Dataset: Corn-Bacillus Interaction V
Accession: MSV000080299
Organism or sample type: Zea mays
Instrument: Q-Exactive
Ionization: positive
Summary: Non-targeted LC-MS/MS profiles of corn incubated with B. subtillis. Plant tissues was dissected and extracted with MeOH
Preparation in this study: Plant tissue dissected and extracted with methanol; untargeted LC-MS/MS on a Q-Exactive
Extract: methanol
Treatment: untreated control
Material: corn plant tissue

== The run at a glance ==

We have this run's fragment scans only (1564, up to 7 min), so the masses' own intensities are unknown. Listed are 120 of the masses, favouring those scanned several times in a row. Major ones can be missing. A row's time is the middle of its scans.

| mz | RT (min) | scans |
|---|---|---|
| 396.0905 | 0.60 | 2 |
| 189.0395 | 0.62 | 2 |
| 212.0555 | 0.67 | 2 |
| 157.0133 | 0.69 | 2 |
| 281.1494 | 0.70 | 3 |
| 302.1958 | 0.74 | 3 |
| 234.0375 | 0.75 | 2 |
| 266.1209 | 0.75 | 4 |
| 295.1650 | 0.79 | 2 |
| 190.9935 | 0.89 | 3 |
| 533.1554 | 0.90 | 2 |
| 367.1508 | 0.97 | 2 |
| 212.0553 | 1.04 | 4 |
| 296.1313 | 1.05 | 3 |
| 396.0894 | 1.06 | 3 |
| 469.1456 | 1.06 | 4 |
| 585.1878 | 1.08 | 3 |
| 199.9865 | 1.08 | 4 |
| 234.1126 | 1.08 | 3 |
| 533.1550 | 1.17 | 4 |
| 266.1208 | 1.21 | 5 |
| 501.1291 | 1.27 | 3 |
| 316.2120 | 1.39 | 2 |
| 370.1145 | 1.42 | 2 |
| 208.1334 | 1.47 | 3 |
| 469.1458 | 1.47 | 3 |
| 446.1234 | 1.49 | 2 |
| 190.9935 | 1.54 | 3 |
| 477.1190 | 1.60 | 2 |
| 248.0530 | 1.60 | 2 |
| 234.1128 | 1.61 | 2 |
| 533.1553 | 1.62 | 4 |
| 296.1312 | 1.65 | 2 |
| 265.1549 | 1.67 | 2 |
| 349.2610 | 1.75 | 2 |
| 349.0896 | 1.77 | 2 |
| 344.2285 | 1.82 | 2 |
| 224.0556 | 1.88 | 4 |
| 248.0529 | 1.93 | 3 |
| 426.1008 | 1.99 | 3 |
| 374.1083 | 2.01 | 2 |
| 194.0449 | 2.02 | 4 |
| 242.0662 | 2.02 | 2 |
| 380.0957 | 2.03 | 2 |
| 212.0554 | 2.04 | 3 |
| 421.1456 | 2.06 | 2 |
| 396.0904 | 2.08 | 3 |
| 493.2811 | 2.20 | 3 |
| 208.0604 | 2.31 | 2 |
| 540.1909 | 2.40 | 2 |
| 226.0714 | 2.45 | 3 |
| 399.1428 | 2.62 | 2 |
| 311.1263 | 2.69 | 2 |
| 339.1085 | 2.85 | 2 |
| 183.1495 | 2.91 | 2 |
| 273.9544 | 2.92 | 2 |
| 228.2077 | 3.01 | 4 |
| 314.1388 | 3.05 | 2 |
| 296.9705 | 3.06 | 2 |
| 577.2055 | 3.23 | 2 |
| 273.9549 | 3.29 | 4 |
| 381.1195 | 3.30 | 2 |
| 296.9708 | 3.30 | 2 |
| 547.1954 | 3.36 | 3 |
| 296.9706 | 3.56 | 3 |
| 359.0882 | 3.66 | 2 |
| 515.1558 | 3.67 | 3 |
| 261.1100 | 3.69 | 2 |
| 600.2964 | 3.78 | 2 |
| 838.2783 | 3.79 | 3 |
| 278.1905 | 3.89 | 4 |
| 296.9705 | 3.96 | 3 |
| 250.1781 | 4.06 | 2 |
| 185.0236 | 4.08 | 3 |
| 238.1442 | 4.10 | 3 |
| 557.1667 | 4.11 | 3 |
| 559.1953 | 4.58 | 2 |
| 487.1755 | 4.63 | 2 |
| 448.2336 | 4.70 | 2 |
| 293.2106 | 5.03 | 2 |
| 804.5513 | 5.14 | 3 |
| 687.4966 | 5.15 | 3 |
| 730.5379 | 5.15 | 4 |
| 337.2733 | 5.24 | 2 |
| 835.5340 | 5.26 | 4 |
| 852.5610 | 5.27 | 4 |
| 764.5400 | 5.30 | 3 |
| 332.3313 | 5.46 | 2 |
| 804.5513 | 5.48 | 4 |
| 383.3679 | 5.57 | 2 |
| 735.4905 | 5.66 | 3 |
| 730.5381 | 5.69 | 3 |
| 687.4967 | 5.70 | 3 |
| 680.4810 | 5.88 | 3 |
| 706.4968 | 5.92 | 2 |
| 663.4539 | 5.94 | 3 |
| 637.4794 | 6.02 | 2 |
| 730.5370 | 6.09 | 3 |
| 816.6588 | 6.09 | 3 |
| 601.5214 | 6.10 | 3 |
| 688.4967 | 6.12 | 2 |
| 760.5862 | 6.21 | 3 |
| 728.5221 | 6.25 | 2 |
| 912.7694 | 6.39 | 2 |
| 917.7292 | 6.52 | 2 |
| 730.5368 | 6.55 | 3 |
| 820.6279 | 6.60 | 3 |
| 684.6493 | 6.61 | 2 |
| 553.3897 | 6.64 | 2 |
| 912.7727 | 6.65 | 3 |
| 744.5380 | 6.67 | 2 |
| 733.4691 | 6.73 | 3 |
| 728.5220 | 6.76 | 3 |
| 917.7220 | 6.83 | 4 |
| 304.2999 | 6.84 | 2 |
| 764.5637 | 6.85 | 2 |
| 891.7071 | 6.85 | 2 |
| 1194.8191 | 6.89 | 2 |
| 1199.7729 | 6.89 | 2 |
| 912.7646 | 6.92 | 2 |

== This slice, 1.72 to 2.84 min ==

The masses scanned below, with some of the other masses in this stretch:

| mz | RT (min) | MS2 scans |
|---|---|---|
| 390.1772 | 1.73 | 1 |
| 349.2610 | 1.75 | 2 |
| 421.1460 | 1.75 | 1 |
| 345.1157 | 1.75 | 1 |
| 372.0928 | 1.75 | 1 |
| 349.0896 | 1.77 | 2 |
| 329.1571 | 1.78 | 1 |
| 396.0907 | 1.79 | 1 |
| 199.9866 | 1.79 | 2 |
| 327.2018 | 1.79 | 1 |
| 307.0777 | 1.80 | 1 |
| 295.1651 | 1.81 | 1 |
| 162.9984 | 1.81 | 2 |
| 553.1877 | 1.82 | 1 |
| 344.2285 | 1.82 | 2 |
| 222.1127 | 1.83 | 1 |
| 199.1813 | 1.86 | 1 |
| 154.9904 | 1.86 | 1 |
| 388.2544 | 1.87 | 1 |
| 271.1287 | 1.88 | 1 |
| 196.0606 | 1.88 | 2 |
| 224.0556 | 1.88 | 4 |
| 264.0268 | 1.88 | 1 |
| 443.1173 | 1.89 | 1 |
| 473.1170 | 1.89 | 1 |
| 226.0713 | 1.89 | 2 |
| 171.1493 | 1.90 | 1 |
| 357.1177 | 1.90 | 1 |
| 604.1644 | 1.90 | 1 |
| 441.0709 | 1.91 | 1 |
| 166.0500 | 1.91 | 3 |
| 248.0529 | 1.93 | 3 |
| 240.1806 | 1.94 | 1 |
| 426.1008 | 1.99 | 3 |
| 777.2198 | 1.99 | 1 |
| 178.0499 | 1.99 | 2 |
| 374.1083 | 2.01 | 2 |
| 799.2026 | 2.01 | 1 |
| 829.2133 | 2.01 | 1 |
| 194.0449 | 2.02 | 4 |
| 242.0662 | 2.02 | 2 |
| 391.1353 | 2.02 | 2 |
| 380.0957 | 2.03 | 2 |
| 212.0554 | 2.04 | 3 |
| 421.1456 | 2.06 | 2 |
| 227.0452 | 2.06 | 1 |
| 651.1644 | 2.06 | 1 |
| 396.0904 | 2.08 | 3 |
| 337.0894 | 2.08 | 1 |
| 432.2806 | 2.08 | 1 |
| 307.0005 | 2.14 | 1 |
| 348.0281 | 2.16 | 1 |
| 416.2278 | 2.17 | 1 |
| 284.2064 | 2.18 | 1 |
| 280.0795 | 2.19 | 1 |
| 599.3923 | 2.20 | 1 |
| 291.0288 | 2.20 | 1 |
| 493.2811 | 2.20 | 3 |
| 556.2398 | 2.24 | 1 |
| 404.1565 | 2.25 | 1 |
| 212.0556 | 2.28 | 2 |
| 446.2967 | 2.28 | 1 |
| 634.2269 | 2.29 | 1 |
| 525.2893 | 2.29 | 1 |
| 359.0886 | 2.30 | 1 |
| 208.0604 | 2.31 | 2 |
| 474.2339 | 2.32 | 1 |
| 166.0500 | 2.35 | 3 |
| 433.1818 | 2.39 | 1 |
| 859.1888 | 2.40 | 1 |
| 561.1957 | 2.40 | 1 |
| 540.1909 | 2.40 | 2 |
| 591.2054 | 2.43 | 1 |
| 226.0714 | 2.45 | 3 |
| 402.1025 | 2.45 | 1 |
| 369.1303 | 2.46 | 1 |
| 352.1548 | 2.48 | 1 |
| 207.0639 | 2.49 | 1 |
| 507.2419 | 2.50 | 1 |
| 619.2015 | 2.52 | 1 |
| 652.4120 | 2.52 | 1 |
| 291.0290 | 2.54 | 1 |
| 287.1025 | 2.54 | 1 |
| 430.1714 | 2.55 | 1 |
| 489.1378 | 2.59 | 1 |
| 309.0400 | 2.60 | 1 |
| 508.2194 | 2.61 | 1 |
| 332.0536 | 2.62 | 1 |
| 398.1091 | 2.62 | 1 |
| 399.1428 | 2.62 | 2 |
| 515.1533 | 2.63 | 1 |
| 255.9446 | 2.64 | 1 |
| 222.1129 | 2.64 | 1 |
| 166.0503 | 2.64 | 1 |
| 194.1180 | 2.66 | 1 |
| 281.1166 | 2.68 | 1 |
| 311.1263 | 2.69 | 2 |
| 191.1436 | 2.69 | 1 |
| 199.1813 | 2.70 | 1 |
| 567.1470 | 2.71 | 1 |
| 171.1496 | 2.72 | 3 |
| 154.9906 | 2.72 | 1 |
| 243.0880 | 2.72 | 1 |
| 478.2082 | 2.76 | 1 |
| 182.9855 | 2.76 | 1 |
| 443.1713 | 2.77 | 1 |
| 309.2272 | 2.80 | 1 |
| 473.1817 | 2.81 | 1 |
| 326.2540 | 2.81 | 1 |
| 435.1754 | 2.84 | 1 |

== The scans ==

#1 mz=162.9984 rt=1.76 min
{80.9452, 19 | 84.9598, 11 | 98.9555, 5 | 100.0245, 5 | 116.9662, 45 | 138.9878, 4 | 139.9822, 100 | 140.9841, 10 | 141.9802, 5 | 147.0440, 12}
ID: Likely inorganic or metal-containing ion.

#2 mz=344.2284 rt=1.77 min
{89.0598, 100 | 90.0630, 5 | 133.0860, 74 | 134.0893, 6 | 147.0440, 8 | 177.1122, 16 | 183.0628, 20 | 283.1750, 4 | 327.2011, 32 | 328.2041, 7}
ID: C14H30O8, seen as [M+NH4]+; assigned to heptaethylene glycol, OCCOCCOCCOCCOCCOCCOCCO. Likely class: Organooxygen compounds.
Possible structures for C14H30O8 [M+NH4]+ (probability):
  heptaethylene glycol, OCCOCCOCCOCCOCCOCCOCCO (95%)
  none of these (5%)

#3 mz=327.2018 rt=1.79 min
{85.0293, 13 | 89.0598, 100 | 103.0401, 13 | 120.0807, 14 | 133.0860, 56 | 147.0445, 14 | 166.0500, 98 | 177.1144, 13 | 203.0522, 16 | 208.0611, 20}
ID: Appears at about the same time as scan 2, and together they fit one molecule, C14H30O8, as [M+NH4]+ there and [M+H]+ here. From this scan alone: Small ions: 133.0860 C6H13O3+, 120.0807 C8H10N+, 89.0598 C4H9O2+. No confident formula. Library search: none.

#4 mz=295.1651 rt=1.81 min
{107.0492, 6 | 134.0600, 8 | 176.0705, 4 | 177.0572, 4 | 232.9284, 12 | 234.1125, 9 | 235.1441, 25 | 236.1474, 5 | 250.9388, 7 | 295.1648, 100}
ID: Precursor loses C2H4O2 to 235.1441. [M+H]+ of C15H22N2O4; a weak lead is H-Tyr-Leu-OH, CC(C)CC(NC(=O)C(N)Cc1ccc(O)cc1)C(=O)O or something close to it. Likely class: Carboxylic acids and derivatives. A better scan would help confirm this.
Possible structures for C15H22N2O4 [M+H]+ (probability):
  H-Tyr-Leu-OH, CC(C)CC(NC(=O)C(N)Cc1ccc(O)cc1)C(=O)O (6%)
  H-Tyr-Ile-OH, CCC(C)C(NC(=O)C(N)Cc1ccc(O)cc1)C(=O)O (5%)
  CCCCC(NC(=O)C(N)Cc1ccc(O)cc1)C(=O)O (3%)
  none of these (86%)

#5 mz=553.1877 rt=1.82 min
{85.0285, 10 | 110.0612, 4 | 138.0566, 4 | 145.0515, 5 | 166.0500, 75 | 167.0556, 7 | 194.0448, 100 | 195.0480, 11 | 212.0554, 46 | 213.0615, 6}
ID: Assigned product ions: 212.0554 C9H10NO5+, 194.0448 C9H8NO4+, 166.0500 C8H8NO3+. [M+NH4]+ of C21H29NO15; a weak lead is DIBOA dihexose, COc1ccc2c(c1)OC(OC1OC(CO)C(O)C(OC3OC(CO)C(O)C(O)C3O)C1O)C(=O)N2O or something close to it. Likely class: Benzoxazines.
Possible structures for C21H29NO15 [M+NH4]+ (probability):
  DIBOA dihexose, COc1ccc2c(c1)OC(OC1OC(CO)C(O)C(OC3OC(CO)C(O)C(O)C3O)C1O)C(=O)N2O (26%)
  COc1ccc2c(c1)OC(OC1OC(CO)C(O)C(O)C1O)C(=O)N2OC1OC(CO)C(O)C(O)C1O (13%)
  COc1ccc2c(c1)OC(OC1OC(COC3OC(CO)C(O)C(O)C3O)C(O)C(O)C1O)C(=O)N2O (in silico) (5%)
  COc1ccc2c(c1)OC(OC1OC(CO)C(OC3OC(CO)C(O)C(O)C3O)C(O)C1O)C(=O)N2O (in silico) (3%)
  DIMBOA + O-Hex-Hex, COc1ccc2c(c1)OC(OC1OC(CO)C(O)C(O)C1OC1OC(CO)C(O)C(O)C1O)C(=O)N2O (in silico) (3%)
  none of these (50%)

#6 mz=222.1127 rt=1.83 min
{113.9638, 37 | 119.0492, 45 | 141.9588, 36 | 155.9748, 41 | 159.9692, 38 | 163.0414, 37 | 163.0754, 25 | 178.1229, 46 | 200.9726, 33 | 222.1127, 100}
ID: Precursor loses CO2 to 178.1229. Ion formula probably C12H16NO3+. Much of the strong signal is not assigned to this ion.

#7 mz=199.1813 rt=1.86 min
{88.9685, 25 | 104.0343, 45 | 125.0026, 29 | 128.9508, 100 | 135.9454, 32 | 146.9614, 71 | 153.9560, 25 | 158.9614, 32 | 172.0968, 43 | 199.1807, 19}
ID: Ion formula probably C11H23N2O+. This spectrum alone may not be enough to confirm it. Much of the strong signal is not assigned to this ion.

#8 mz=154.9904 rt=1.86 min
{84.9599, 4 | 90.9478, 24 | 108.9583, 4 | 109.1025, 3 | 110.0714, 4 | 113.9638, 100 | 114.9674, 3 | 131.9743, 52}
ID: Likely inorganic or metal-containing ion.

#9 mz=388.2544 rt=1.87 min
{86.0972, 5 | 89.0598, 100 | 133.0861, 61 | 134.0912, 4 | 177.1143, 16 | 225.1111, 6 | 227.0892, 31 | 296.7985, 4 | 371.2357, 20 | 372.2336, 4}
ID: [M+NH4]+ of C16H34O9, probably Octaethylene glycol, OCCOCCOCCOCCOCCOCCOCCOCCO.
Possible structures for C16H34O9 [M+NH4]+ (probability):
  Octaethylene glycol, OCCOCCOCCOCCOCCOCCOCCOCCO (74%)
  none of these (26%)

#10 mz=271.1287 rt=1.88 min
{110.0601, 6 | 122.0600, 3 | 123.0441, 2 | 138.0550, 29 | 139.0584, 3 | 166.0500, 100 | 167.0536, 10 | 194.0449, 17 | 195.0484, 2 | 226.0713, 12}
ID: Precursor loses C2H7N to 226.0713. Assigned ions: 226.0713 C10H12NO5+, 194.0449 C9H8NO4+, 166.0500 C8H8NO3+, 138.0550 C7H8NO2+. Ion formula probably C12H19N2O5+.
Possible structures for C12H15NO5 [M+NH4]+ (probability):
  CCOC1Oc2cc(OC)ccc2N(OC)C1=O (in silico) (11%)
  none of these (89%)

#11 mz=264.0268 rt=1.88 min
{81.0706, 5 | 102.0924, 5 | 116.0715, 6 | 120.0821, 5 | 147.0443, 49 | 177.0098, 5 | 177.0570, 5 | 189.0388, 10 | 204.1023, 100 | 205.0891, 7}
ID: Composition C10H11KNO5+; not identified further. Another ion of the same compound would help confirm this. Much of the strong signal is not assigned to this ion.

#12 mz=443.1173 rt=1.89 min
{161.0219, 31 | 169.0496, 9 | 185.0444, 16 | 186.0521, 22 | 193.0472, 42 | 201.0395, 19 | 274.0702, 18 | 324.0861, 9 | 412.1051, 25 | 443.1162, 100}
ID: Ion C17H24NaO12+, likely [M+Na]+ of C17H24O12; structure open. A better scan would help confirm this.

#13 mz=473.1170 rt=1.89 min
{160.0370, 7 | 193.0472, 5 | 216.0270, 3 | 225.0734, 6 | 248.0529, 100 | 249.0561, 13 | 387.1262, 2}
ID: Ion formula probably C20H22N2NaO10+.

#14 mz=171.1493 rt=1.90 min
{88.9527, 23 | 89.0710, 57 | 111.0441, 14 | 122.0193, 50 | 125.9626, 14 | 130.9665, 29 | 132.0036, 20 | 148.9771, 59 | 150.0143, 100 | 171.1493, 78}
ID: Ion formula probably C9H19N2O+. This spectrum alone may not be enough to confirm it. Much of the strong signal is not assigned to this ion.

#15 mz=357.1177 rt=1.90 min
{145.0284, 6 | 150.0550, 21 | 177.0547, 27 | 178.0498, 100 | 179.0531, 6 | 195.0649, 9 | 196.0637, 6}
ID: Precursor loses C6H12O6 to 177.0547. Composition C16H21O9+; not identified further. A better scan would help confirm this. Much of the strong signal is not assigned to this ion.

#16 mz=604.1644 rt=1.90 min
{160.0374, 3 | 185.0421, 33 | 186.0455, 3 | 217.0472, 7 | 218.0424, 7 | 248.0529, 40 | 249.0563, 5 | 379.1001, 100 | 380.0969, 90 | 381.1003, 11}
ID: Ion C26H31NNaO14+, likely [M+Na]+ of C26H31NO14; structure open.

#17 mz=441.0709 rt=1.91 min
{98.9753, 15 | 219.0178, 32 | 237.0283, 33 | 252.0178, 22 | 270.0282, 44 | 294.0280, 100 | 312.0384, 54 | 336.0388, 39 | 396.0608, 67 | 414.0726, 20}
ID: Likely metal adduct ion.

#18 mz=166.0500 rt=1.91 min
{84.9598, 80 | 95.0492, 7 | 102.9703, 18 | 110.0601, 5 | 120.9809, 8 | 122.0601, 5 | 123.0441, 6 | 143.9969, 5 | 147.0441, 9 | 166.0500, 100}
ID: Composition C8H8NO3+; not identified further. May be an in-source fragment.

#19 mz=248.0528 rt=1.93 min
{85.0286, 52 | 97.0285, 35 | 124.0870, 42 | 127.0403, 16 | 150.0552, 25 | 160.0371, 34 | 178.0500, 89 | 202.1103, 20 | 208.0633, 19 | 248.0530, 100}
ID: Ion C10H11NNaO5+, likely [M+Na]+ of C10H11NO5; structure open. Another ion of the same compound would help confirm this.

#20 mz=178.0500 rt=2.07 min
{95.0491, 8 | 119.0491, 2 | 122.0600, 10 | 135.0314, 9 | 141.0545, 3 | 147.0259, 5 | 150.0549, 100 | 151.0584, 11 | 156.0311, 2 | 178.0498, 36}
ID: Composition C9H8NO3+; not identified further.

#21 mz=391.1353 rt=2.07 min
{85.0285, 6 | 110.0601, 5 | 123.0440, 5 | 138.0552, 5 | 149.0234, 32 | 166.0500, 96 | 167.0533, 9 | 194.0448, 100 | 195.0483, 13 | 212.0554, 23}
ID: DIMBOA + O-Hex, COc1ccc2c(c1)OC(OC1OC(CO)C(O)C(O)C1O)C(=O)N2O or a close isomer (C15H19NO10, [M+NH4]+). Likely class: Organooxygen compounds.

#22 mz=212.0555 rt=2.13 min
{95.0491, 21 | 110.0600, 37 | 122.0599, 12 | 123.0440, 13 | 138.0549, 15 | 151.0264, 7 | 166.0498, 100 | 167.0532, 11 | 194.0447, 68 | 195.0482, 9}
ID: Assigned product ions: 194.0447 C9H8NO4+, 166.0498 C8H8NO3+, 110.0600 C6H8NO+, 95.0491 C6H7O+. Composition C9H10NO5+; not identified further. Likely class: Benzoxazines.

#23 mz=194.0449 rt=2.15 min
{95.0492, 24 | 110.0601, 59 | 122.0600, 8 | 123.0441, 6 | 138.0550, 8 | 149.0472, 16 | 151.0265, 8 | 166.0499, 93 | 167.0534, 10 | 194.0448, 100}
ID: Composition C9H8NO4+; not identified further.

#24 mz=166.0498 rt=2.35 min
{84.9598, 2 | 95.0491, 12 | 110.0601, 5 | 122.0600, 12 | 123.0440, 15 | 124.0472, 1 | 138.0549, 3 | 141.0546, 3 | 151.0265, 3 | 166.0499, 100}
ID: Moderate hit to Coixol, COc1ccc2[nH]c(=O)oc2c1; C8H7NO3 as [M+H]+. The formula is firmer than the structure. Class: Benzoxazoles.

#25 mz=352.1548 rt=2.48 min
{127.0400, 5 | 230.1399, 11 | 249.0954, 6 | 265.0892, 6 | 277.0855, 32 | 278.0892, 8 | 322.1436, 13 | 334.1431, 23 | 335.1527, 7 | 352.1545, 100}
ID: Precursor loses H2O to 334.1431, CH2O to 322.1436. Fragment formulas: 334.1431 C21H20NO3+, 322.1436 C20H20NO3+, 277.0855 C18H13O3+. Ion formula probably C21H22NO4+.

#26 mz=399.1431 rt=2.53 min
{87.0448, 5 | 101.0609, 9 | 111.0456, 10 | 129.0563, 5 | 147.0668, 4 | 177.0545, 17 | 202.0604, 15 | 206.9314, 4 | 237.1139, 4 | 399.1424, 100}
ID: Small ions: 87.0448 C4H7O2+. No confident formula. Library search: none.

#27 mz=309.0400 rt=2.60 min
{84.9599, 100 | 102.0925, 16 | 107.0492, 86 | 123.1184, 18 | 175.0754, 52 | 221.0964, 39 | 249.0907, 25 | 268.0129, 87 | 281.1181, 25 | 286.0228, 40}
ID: Small ions: 107.0492 C7H7O+. No confident formula. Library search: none.

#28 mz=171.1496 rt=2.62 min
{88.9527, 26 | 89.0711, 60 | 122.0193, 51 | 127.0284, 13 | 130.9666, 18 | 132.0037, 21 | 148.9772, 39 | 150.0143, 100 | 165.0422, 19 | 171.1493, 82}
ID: Ion formula probably C9H19N2O+. This spectrum alone may not be enough to confirm it. Much of the strong signal is not assigned to this ion.

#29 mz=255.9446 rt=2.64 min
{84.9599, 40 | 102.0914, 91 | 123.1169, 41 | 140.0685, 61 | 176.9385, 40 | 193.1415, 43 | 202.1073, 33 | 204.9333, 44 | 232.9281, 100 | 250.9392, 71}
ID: Likely inorganic or metal-containing ion. A better scan would help confirm this.

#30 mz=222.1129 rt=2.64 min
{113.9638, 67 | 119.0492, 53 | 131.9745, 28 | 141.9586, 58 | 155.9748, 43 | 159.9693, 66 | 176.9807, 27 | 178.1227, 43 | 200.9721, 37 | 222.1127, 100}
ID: Precursor loses CO2 to 178.1227. Composition C12H16NO3+; not identified further. A better scan would help confirm this. Much of the strong signal is not assigned to this ion.

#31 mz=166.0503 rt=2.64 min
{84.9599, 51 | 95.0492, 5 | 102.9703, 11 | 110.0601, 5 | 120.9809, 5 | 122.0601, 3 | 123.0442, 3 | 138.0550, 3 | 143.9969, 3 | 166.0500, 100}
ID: Probably not a sample metabolite as such: calcium adduct ion, CaC2H12N3O3+.

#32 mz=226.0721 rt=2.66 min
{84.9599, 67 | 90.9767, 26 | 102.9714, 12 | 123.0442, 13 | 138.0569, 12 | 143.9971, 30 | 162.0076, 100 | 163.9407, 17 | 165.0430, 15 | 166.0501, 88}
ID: Precursor loses C2H4O2 to 166.0501. Ion formula probably C10H12NO5+. Much of the strong signal is not assigned to this ion.

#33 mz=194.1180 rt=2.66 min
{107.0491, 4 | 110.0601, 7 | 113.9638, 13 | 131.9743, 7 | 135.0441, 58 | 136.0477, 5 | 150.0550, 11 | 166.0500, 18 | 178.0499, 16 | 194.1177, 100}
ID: Precursor loses C3H9N to 135.0441. Ion C11H16NO2+, likely [M+H]+ of C11H15NO2; structure open.

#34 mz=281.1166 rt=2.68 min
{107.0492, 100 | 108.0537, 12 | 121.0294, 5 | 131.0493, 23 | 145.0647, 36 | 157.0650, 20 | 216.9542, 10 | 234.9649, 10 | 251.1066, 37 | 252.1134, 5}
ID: Composition C18H17O3+; not identified further.

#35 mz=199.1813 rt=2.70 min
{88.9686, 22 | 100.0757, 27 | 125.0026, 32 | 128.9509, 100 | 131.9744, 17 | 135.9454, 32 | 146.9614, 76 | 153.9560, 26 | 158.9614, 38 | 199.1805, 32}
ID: Ion formula probably C11H23N2O+. This spectrum alone may not be enough to confirm it. Much of the strong signal is not assigned to this ion.

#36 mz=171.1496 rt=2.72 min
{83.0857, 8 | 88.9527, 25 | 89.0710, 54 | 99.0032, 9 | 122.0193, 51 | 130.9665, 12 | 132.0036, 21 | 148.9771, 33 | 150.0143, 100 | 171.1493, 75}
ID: Ion formula probably C9H19N2O+. May be an in-source fragment. Much of the strong signal is not assigned to this ion.

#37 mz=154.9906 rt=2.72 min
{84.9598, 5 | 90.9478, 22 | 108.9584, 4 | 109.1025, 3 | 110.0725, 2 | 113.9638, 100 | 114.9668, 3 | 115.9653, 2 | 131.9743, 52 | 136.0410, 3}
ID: Likely inorganic or metal-containing ion.

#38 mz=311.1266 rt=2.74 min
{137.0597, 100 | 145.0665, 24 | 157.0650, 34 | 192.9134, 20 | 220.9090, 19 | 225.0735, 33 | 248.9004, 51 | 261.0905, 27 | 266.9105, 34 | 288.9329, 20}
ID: Ion formula probably C19H19O4+. A better scan would help confirm this. Much of the strong signal is not assigned to this ion.

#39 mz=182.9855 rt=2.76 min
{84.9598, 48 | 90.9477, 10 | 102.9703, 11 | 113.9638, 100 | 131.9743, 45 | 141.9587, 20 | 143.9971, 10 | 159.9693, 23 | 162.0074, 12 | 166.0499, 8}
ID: Likely inorganic or metal-containing ion.

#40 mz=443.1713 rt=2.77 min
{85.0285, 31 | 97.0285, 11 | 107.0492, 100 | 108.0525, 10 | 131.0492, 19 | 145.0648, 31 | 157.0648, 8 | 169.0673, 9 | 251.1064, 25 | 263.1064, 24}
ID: Fragment formulas: 263.1064 C18H15O2+, 251.1064 C17H15O2+, 145.0648 C10H9O+, 131.0492 C9H7O+, 107.0492 C7H7O+, 85.0285 C4H5O2+. Composition C24H27O8+; not identified further.
Possible structures for C24H28O9 [M+H-H2O]+ (probability):
  OCC=Cc1ccc2c(c1)C(CO)C(c1ccc(OC3OC(CO)C(O)C(O)C3O)cc1)O2 (in silico) (13%)
  none of these (87%)

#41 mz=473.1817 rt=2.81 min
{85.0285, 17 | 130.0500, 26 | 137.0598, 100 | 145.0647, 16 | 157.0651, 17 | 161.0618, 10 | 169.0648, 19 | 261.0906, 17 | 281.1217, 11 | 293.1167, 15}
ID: Composition C25H29O9+; not identified further.

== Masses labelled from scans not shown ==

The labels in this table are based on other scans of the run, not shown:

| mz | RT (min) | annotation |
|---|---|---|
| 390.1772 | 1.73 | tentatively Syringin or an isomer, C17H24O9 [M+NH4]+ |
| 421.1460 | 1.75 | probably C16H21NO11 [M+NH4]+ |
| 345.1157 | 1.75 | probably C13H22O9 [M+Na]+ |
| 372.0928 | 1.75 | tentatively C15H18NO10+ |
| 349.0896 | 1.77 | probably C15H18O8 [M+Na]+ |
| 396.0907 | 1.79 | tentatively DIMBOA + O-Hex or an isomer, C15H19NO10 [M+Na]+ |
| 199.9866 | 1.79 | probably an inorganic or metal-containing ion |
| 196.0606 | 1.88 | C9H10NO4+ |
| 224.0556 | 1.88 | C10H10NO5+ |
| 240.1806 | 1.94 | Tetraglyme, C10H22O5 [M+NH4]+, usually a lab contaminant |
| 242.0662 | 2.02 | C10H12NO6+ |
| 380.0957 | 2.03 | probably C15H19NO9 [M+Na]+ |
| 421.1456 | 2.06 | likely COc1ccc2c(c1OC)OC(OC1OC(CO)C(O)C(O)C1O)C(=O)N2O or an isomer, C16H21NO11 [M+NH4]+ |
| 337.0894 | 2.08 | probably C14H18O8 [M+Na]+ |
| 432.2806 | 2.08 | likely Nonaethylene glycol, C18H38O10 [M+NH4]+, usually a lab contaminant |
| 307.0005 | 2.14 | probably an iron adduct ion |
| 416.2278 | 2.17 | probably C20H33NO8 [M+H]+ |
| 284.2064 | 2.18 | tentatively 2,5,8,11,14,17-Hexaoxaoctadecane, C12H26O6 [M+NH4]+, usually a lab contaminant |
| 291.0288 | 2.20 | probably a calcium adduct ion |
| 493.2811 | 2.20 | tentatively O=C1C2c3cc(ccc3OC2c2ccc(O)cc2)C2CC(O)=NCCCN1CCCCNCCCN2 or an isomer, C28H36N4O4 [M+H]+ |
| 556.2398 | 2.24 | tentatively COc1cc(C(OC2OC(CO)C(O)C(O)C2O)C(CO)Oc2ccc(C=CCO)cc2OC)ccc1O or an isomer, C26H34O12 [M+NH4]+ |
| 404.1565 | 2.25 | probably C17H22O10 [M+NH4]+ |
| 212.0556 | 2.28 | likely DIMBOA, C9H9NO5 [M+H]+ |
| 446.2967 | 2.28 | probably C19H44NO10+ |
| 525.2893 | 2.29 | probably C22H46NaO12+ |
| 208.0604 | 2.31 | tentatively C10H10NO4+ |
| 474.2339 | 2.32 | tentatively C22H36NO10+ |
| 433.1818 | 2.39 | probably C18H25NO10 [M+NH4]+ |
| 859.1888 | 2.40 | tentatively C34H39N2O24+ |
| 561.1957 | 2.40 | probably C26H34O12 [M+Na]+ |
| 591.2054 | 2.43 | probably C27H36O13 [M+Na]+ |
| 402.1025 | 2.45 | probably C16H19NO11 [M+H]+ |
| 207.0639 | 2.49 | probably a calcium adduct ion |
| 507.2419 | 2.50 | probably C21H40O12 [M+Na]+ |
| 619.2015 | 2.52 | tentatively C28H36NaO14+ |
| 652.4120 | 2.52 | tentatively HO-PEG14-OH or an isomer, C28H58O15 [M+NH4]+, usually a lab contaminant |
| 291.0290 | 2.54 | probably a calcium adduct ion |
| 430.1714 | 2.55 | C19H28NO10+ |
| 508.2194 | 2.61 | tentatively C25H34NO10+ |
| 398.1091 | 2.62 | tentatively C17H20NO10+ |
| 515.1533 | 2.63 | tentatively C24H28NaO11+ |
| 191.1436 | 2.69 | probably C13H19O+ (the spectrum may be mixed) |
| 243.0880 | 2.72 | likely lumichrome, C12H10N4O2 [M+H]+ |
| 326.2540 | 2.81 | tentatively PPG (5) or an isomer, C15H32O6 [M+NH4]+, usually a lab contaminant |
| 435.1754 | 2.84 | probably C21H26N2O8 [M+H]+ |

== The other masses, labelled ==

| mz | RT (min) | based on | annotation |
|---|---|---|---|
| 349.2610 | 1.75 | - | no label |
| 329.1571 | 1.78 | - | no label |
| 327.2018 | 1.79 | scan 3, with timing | probably [M+H]+ of the molecule that gives 344.2285 (heptaethylene glycol), usually a lab contaminant |
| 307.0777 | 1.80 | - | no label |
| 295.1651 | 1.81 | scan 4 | tentatively H-Tyr-Leu-OH or an isomer, C15H22N2O4 [M+H]+ |
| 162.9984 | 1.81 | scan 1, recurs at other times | probably an inorganic or metal-containing ion (perhaps background, or a peak's tail) |
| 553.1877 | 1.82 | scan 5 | tentatively DIBOA dihexose or an isomer, C21H29NO15 [M+NH4]+ |
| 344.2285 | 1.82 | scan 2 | heptaethylene glycol, C14H30O8 [M+NH4]+, usually a lab contaminant |
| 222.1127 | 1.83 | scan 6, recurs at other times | tentatively C12H16NO3+ (the spectrum may be mixed) (perhaps background, or a peak's tail) |
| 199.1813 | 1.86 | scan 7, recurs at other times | tentatively C11H23N2O+ (the spectrum may be mixed) (perhaps background, or a peak's tail) |
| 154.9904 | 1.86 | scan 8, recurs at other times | probably an inorganic or metal-containing ion (perhaps background, or a peak's tail) |
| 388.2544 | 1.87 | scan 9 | likely Octaethylene glycol, C16H34O9 [M+NH4]+, usually a lab contaminant |
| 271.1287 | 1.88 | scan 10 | tentatively C12H19N2O5+ |
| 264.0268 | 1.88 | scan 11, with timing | probably [M+K]+ of the molecule that gives 248.0529 (C10H11NO5) |
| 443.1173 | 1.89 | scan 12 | probably C17H24O12 [M+Na]+ |
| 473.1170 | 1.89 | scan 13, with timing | probably [2M+Na]+ of the molecule that gives 248.0529 (C10H11NO5) |
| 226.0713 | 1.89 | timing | probably [M+H]+ of the molecule that gives 248.0529 (C10H11NO5) |
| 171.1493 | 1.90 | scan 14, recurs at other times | tentatively C9H19N2O+ (the spectrum may be mixed) (perhaps background, or a peak's tail) |
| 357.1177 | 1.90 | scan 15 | probably C16H21O9+ (the spectrum may be mixed) |
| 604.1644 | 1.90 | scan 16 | probably C26H31NO14 [M+Na]+ |
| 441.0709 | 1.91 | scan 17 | probably a metal adduct ion |
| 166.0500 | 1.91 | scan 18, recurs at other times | probably C8H8NO3+ (perhaps background, or a peak's tail) |
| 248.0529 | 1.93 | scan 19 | probably C10H11NO5 [M+Na]+ |
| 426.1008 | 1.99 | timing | probably [M+Na]+ of the molecule that gives 421.1456 (C16H21NO11) |
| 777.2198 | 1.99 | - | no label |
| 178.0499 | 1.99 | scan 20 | C9H8NO3+ |
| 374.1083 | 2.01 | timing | probably [M+H]+ of the molecule that gives 391.1353 (DIMBOA + O-Hex or an isomer) |
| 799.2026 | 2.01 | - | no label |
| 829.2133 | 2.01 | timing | probably [2M+Na]+ of the molecule that gives 421.1456 (C16H21NO11) |
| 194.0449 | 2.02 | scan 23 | C9H8NO4+ |
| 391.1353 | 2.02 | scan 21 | DIMBOA + O-Hex or an isomer, C15H19NO10 [M+NH4]+ |
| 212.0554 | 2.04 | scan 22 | C9H10NO5+ |
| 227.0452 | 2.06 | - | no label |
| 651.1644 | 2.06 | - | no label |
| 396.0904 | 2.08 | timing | probably [M+Na]+ of the molecule that gives 391.1353 (DIMBOA + O-Hex or an isomer) |
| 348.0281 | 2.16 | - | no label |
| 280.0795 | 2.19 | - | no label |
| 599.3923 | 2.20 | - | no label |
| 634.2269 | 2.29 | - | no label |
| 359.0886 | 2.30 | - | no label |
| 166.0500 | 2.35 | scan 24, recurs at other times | tentatively Coixol or an isomer, C8H7NO3 [M+H]+ (perhaps background, or a peak's tail) |
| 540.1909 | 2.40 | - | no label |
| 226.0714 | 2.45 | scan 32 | tentatively C10H12NO5+ (the spectrum may be mixed) |
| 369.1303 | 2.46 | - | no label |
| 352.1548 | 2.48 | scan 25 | tentatively C21H22NO4+ |
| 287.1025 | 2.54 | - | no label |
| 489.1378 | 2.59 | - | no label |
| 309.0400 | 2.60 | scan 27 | no label |
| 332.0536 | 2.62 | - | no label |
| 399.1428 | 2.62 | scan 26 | no label |
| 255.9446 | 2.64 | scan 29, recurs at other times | probably an inorganic or metal-containing ion (perhaps background, or a peak's tail) |
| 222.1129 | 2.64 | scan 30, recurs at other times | probably C12H16NO3+ (the spectrum may be mixed) (perhaps background, or a peak's tail) |
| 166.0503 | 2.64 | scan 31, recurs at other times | probably a calcium adduct ion (perhaps background, or a peak's tail) |
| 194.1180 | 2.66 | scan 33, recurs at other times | probably C11H15NO2 [M+H]+ (perhaps background, or a peak's tail) |
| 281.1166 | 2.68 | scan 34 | C18H17O3+ |
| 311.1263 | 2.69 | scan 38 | tentatively C19H19O4+ (the spectrum may be mixed) |
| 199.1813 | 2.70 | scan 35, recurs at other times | tentatively C11H23N2O+ (the spectrum may be mixed) (perhaps background, or a peak's tail) |
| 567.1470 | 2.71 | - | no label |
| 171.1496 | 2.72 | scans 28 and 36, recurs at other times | tentatively C9H19N2O+ (the spectrum may be mixed) (perhaps background, or a peak's tail) |
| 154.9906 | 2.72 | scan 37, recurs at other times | probably an inorganic or metal-containing ion (perhaps background, or a peak's tail) |
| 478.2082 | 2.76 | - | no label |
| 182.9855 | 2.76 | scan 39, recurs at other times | probably an inorganic or metal-containing ion (perhaps background, or a peak's tail) |
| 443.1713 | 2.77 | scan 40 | C24H27O8+ |
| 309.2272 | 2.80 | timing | probably [M+H]+ of the molecule that gives 326.2540 (tentatively PPG (5) or an isomer), usually a lab contaminant |
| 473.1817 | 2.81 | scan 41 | C25H29O9+ |

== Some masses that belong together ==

- At 1.82 min, 2 masses probably come from one molecule, heptaethylene glycol (C14H30O8), usually a lab contaminant: 344.2285 [M+NH4]+ and 327.2018 [M+H]+.
- At 1.93 min, 4 masses probably come from one molecule, C10H11NO5: 248.0529 [M+Na]+, 226.0713 [M+H]+, 264.0268 [M+K]+ and 473.1170 [2M+Na]+.
- At 2.02 min, 3 masses probably come from one molecule, DIMBOA + O-Hex or an isomer (C15H19NO10): 391.1353 [M+NH4]+, 374.1083 [M+H]+ and 396.0904 [M+Na]+.
- At 2.06 min, 3 masses probably come from one molecule, likely COc1ccc2c(c1OC)OC(OC1OC(CO)C(O)C(O)C1O)C(=O)N2O or an isomer (C16H21NO11): 421.1456 [M+NH4]+, 426.1008 [M+Na]+ and 829.2133 [2M+Na]+.
- At 2.81 min, 2 masses probably come from one molecule, tentatively PPG (5) or an isomer (C15H32O6), usually a lab contaminant: 326.2540 [M+NH4]+ and 309.2272 [M+H]+.